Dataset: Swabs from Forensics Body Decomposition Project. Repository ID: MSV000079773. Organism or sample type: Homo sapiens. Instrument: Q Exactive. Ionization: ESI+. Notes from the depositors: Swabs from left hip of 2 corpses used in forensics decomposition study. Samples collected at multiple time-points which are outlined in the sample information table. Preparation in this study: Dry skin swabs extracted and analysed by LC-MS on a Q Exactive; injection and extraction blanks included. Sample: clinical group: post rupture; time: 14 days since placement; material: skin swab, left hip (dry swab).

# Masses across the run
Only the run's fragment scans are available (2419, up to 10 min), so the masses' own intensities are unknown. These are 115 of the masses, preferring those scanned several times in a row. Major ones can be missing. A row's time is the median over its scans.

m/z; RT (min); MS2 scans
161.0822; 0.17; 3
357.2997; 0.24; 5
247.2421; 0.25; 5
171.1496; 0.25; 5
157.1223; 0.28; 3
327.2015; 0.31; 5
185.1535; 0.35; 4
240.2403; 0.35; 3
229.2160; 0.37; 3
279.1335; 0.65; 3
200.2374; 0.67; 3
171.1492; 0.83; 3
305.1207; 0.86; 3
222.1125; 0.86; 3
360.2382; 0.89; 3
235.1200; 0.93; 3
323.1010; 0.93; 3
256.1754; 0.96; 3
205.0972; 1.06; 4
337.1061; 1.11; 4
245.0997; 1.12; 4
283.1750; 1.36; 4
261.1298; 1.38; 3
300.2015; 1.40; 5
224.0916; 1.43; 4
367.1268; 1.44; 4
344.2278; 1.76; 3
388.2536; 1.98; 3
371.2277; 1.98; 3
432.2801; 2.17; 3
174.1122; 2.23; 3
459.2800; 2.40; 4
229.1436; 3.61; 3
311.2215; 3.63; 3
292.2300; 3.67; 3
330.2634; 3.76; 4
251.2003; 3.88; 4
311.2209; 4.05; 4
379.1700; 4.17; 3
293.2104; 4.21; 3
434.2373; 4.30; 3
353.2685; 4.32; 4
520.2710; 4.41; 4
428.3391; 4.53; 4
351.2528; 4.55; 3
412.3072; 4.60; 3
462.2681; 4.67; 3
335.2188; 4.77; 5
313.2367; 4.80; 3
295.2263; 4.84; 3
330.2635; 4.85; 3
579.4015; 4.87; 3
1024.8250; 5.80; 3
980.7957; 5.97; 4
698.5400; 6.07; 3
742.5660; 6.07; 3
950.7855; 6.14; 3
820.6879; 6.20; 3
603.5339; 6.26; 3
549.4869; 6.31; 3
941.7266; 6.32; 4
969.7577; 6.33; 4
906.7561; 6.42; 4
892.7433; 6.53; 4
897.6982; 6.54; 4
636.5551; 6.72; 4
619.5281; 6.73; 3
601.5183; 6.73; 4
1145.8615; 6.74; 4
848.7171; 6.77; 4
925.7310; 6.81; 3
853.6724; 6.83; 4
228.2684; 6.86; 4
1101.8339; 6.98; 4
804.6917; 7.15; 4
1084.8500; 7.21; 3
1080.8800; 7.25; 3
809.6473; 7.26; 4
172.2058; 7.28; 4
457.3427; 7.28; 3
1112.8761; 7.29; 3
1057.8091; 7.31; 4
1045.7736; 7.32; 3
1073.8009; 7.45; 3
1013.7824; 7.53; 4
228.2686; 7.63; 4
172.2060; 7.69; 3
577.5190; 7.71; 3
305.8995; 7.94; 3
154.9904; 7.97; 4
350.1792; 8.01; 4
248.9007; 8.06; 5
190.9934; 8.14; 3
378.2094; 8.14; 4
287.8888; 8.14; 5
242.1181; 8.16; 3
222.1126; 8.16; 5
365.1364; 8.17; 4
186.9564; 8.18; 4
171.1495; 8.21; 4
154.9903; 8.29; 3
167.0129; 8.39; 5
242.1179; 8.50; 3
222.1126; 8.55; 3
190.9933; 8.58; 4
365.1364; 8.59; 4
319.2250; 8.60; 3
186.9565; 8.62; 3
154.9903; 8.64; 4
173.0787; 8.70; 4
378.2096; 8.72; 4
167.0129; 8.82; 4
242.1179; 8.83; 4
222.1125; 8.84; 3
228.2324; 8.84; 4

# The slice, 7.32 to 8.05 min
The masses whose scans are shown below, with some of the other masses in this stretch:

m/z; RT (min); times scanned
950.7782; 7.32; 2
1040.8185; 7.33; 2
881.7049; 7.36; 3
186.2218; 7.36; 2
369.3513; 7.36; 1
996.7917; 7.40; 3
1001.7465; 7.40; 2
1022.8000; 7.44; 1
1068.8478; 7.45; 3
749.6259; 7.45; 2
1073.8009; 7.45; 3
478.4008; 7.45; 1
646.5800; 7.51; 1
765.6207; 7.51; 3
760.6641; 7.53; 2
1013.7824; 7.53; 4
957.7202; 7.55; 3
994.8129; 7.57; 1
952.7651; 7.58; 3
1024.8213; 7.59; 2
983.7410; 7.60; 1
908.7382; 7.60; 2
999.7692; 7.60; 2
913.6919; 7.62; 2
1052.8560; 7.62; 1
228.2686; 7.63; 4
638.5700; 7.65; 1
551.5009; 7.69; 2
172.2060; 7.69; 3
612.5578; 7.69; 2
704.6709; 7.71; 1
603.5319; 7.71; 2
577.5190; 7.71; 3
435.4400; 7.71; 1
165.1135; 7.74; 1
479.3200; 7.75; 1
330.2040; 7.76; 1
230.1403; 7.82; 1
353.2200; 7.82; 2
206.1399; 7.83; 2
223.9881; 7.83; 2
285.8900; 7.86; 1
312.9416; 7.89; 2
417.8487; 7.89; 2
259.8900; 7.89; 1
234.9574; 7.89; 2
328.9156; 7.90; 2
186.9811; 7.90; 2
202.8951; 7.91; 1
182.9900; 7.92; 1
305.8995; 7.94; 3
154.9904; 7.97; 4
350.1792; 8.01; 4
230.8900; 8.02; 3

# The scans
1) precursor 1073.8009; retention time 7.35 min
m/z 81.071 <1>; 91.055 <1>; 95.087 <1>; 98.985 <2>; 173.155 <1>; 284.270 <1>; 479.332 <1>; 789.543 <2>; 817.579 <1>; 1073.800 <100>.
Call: Tentative composition C58H114NaO15+. This scan alone may not settle the call.

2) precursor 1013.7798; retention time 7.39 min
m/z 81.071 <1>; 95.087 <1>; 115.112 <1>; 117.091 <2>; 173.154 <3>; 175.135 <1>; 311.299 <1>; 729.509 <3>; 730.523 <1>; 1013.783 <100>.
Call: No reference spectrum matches. Formula: undetermined. Low-mass fragments fit 115.112 C7H15O+, 95.087 C7H11+.

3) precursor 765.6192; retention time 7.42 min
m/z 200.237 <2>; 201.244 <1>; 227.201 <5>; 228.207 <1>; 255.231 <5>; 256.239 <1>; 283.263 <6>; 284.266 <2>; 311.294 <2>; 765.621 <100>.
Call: [M+Na]+ of C44H86O8; a weak lead is CCCCCCCCCCCCCCCCCC(=O)OCCOCCOCCOCCOCCOC(=O)CCCCCCCCCCCCCCC or something close to it. This ion alone may not settle the call. Confidence 0.67.
Assigned peaks: 765.621 = C44H86NaO8+ precursor; 311.294 = C20H39O2+; 283.263 = C18H35O2+; 255.231 = C16H31O2+; 227.201 = C14H27O2+

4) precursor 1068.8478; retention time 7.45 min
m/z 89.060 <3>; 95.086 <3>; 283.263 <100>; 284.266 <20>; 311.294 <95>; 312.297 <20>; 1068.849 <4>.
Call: Likely CCCCCCCCCCCCCCCCCC(=O)OCCOCCOCCOCCOCCOCCOCCOCCOCCOCCOCCOCCOC(=O)CCCCCCCCCCCCCCC or a close isomer (C58H114O15, [M+NH4]+). Confidence 0.74.
Assigned peaks: 1068.849 = C58H118NO15+ precursor; 311.294 = C20H39O2+; 283.263 = C18H35O2+

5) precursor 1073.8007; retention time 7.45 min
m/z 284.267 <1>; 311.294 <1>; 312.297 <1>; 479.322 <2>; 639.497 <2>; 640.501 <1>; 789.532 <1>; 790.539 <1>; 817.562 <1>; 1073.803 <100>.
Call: Appears at about the same time as scan 4, and the two masses fit one molecule, C58H114O15, as [M+NH4]+ there and [M+Na]+ here. So this ion is probably C58H114NaO15+.

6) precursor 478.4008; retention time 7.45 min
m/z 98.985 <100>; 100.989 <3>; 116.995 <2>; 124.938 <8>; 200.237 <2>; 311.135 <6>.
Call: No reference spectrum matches. Formula candidates: C26H57NO4P+ 0.20.

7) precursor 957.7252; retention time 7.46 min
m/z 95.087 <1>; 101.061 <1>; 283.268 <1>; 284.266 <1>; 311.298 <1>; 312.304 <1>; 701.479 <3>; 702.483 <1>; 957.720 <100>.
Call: Tentative composition C52H102NaO13+. This ion alone may not settle the call.

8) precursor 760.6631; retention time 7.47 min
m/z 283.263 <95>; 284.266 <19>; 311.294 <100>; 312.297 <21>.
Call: Elutes with scan 3, and the two masses fit one molecule, C44H86O8, as [M+Na]+ there and [M+NH4]+ here. Likely CCCCCCCCCCCCCCCCCC(=O)OCCOCCOCCOCCOCCOC(=O)CCCCCCCCCCCCCCC or a close isomer (C44H86O8, [M+NH4]+). Confidence 0.78.
Assigned peaks: 311.294 = C20H39O2+; 283.263 = C18H35O2+

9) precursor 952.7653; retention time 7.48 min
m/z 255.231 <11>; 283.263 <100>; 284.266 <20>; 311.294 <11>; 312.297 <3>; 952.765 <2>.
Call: Ion C52H106NO13+, likely [M+NH4]+ of C52H102O13; structure open. Confidence 0.80.
Structure candidates for C52H102O13 [M+NH4]+, most likely first: CCCCCCCCCCCCCCCC(=O)OCCOCCOCCOCCOCCOCCOCCOCCOCCOCCOC(=O)CCCCCCCCCCCCCCC, p=45%; CCCCCCCCCCCCCCCCCC(=O)OCCOCCOCCOCCOCCOCCOCCOCCOCCOCCOC(=O)CCCCCCCCCCCCC (in silico), p=6%; something else, p=49%
Assigned peaks: 952.765 = C52H106NO13+ precursor; 311.294 = C20H39O2+; 283.263 = C18H35O2+; 255.231 = C16H31O2+

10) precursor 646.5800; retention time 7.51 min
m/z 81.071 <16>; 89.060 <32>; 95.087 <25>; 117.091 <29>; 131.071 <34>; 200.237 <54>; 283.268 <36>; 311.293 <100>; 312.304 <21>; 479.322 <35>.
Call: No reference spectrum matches. Formula: undetermined. Low-mass fragments fit 131.071 C6H11O3+, 117.091 C6H13O2+, 89.060 C4H9O2+.

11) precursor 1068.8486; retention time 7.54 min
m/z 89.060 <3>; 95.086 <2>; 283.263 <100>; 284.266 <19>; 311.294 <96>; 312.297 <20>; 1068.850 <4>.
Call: Likely CCCCCCCCCCCCCCCCCC(=O)OCCOCCOCCOCCOCCOCCOCCOCCOCCOCCOCCOCCOC(=O)CCCCCCCCCCCCCCC or a close isomer (C58H114O15, [M+NH4]+). Confidence 0.74.
Assigned peaks: 1068.850 = C58H118NO15+ precursor; 311.294 = C20H39O2+; 283.263 = C18H35O2+

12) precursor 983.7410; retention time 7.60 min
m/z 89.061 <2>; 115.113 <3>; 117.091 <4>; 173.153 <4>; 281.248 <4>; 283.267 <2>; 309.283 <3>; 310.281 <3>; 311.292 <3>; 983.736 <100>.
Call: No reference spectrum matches. Formula: undetermined. Low-mass fragments fit 117.091 C6H13O2+.

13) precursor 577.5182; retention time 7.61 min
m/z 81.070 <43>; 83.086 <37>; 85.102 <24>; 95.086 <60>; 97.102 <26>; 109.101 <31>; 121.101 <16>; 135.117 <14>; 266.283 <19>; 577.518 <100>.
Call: Ion formula C37H69O4+; adduct and structure open. Confidence 1.00. Likely class: Glycerolipids.
Assigned peaks: 577.518 = C37H69O4+ precursor; 135.117 = C10H15+; 109.101 = C8H13+; 97.102 = C7H13+; 95.086 = C7H11+; 85.102 = C6H13+; 83.086 = C6H11+; 81.070 = C6H9+

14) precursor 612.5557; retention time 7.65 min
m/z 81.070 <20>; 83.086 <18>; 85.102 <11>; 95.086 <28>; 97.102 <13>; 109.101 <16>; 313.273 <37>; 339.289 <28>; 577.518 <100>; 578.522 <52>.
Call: The fragments point to diacylglycerol: DG 16:0_18:1, C37H70O5, [M+NH4]+.
Assigned peaks: 577.518 = C37H69O4+ loss of H2O + NH3; 339.289 = C21H39O3+; 313.273 = C19H37O3+; 109.101 = C8H13+; 97.102 = C7H13+; 95.086 = C7H11+; 85.102 = C6H13+; 83.086 = C6H11+; 81.070 = C6H9+

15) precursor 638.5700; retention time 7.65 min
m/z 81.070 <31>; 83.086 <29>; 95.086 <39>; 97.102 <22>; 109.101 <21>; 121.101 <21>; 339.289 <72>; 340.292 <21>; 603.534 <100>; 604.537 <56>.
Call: Fragments are those of a diacylglycerol. Mass fits DG 18:1_18:1, C39H72O5, as [M+NH4]+.
Assigned peaks: 603.534 = C39H71O4+ loss of H2O + NH3; 339.289 = C21H39O3+; 109.101 = C8H13+; 97.102 = C7H13+; 95.086 = C7H11+; 83.086 = C6H11+; 81.070 = C6H9+

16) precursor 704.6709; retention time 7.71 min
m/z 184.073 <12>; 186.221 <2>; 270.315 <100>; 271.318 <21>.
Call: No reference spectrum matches. Formula candidates: C49H86NO+ 0.43.

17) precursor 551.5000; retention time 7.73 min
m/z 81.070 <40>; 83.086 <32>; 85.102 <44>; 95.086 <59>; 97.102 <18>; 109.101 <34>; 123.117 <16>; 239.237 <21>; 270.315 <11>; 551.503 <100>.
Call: Ion formula C35H67O4+; adduct and structure open. Confidence 1.00. Likely class: Glycerolipids.
Assigned peaks: 551.503 = C35H67O4+ precursor; 239.237 = C16H31O+; 123.117 = C9H15+; 109.101 = C8H13+; 97.102 = C7H13+; 95.086 = C7H11+; 85.102 = C6H13+; 83.086 = C6H11+; 81.070 = C6H9+

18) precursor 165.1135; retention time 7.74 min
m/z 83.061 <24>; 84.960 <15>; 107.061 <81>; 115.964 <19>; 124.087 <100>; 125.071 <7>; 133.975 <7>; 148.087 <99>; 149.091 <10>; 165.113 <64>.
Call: Ion formula C8H13N4+; adduct and structure open. Confidence 1.00.
Assigned peaks: 165.113 = C8H13N4+ precursor; 148.087 = C8H10N3+ loss of NH3; 124.087 = C6H10N3+ loss of C2H3N; 107.061 = C6H7N2+ loss of C2H6N2; 83.061 = C4H7N2+ loss of C4H6N2

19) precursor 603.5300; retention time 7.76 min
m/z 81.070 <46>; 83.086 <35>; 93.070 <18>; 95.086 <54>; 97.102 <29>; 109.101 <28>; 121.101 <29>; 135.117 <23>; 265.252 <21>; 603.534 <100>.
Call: Appears at about the same time as scan 15, and the two masses fit one molecule, C39H72O5, as [M+NH4]+ there and [M+H-H2O]+ here. The ion is then C39H71O4+.
Assigned peaks: 603.534 = C39H71O4+ precursor; 265.252 = C18H33O+; 135.117 = C10H15+; 109.101 = C8H13+; 97.102 = C7H13+; 95.086 = C7H11+; 93.070 = C7H9+; 83.086 = C6H11+; 81.070 = C6H9+

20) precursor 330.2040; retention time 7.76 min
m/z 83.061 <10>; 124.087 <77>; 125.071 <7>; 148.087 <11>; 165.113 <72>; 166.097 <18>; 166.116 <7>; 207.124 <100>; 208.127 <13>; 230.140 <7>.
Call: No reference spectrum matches. Formula: undetermined. Low-mass fragments fit 166.097 C8H12N3O+, 124.087 C6H10N3+, 83.061 C4H7N2+.

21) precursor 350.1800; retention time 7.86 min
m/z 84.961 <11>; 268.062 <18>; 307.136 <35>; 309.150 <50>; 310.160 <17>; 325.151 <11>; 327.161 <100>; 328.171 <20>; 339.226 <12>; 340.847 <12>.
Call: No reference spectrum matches. Formula: undetermined.

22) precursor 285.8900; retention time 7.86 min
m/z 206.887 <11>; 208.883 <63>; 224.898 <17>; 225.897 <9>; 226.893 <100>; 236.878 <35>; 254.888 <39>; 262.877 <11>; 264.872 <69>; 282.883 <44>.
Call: Likely inorganic or metal-containing ion. Confidence 0.80.

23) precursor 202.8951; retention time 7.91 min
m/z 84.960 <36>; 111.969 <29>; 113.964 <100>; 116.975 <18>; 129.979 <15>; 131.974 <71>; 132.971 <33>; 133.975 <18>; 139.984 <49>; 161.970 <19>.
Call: Likely inorganic or metal-containing ion. Confidence 0.65.

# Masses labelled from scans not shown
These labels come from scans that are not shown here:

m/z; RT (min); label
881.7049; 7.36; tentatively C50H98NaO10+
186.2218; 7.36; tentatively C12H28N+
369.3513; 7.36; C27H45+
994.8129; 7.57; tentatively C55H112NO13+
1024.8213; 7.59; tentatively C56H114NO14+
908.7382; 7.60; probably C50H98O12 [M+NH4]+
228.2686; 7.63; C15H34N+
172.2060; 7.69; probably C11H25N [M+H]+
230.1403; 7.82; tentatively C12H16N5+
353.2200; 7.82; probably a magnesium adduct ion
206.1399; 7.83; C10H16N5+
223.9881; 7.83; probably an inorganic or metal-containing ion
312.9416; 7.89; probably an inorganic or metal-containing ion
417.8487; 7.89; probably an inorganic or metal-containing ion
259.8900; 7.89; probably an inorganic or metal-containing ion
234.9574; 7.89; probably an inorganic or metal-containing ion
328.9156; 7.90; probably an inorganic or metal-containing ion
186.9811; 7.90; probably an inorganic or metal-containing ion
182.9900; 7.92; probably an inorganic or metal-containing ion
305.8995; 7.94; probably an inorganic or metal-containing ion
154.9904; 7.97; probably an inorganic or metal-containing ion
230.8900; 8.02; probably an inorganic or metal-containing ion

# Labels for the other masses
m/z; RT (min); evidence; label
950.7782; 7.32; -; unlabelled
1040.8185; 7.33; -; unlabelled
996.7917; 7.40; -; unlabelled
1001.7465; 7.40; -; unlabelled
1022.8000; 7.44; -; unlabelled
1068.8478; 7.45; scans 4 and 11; likely CCCCCCCCCCCCCCCCCC(=O)OCCOCCOCCOCCOCCOCCOCCOCCOCCOCCOCCOCCOC(=O)CCCCCCCCCCCCCCC or an isomer, C58H114O15 [M+NH4]+, usually a lab contaminant
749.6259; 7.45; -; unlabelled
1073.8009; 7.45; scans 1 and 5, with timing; probably [M+Na]+ of the molecule that gives 1068.8478 (C58H114O15), usually a lab contaminant
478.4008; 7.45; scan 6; unlabelled
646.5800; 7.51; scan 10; unlabelled
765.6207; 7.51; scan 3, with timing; probably [M+Na]+ of the molecule that gives 760.6641 (C44H86O8), usually a lab contaminant
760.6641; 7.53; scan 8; likely CCCCCCCCCCCCCCCCCC(=O)OCCOCCOCCOCCOCCOC(=O)CCCCCCCCCCCCCCC or an isomer, C44H86O8 [M+NH4]+, usually a lab contaminant
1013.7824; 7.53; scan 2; unlabelled
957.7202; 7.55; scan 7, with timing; probably [M+Na]+ of the molecule that gives 952.7651 (C52H102O13)
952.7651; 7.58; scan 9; probably C52H102O13 [M+NH4]+
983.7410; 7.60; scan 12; unlabelled
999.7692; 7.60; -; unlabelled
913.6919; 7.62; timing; probably [M+Na]+ of the molecule that gives 908.7382 (C50H98O12)
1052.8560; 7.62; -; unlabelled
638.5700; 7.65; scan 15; DG 18:1_18:1, C39H72O5 [M+NH4]+
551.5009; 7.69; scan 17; C35H67O4+
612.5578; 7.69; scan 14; DG 16:0_18:1, C37H70O5 [M+NH4]+
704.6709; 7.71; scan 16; unlabelled
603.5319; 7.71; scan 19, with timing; probably [M+H-H2O]+ of the molecule that gives 638.5700 (DG 18:1_18:1)
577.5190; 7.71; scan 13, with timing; probably [M+H-H2O]+ of the molecule that gives 612.5578 (DG 16:0_18:1)
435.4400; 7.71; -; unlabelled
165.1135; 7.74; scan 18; C8H13N4+
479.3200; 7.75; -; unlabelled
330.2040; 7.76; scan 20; unlabelled
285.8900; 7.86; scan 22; probably an inorganic or metal-containing ion
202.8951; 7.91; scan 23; probably an inorganic or metal-containing ion
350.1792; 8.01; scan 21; unlabelled

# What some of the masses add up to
- At 7.45 min, 2 masses probably come from one molecule, likely CCCCCCCCCCCCCCCCCC(=O)OCCOCCOCCOCCOCCOCCOCCOCCOCCOCCOCCOCCOC(=O)CCCCCCCCCCCCCCC or an isomer (C58H114O15), usually a lab contaminant: 1068.8478 [M+NH4]+ and 1073.8009 [M+Na]+.
- At 7.53 min, 2 masses probably come from one molecule, likely CCCCCCCCCCCCCCCCCC(=O)OCCOCCOCCOCCOCCOC(=O)CCCCCCCCCCCCCCC or an isomer (C44H86O8), usually a lab contaminant: 760.6641 [M+NH4]+ and 765.6207 [M+Na]+.
- At 7.58 min, 2 masses probably come from one molecule, C52H102O13: 952.7651 [M+NH4]+ and 957.7202 [M+Na]+.
- At 7.60 min, 2 masses probably come from one molecule, C50H98O12: 908.7382 [M+NH4]+ and 913.6919 [M+Na]+.
- At 7.65 min, 2 masses probably come from one molecule, DG 18:1_18:1 (C39H72O5): 638.5700 [M+NH4]+ and 603.5319 [M+H-H2O]+.
- At 7.69 min, 2 masses probably come from one molecule, DG 16:0_18:1 (C37H70O5): 612.5578 [M+NH4]+ and 577.5190 [M+H-H2O]+.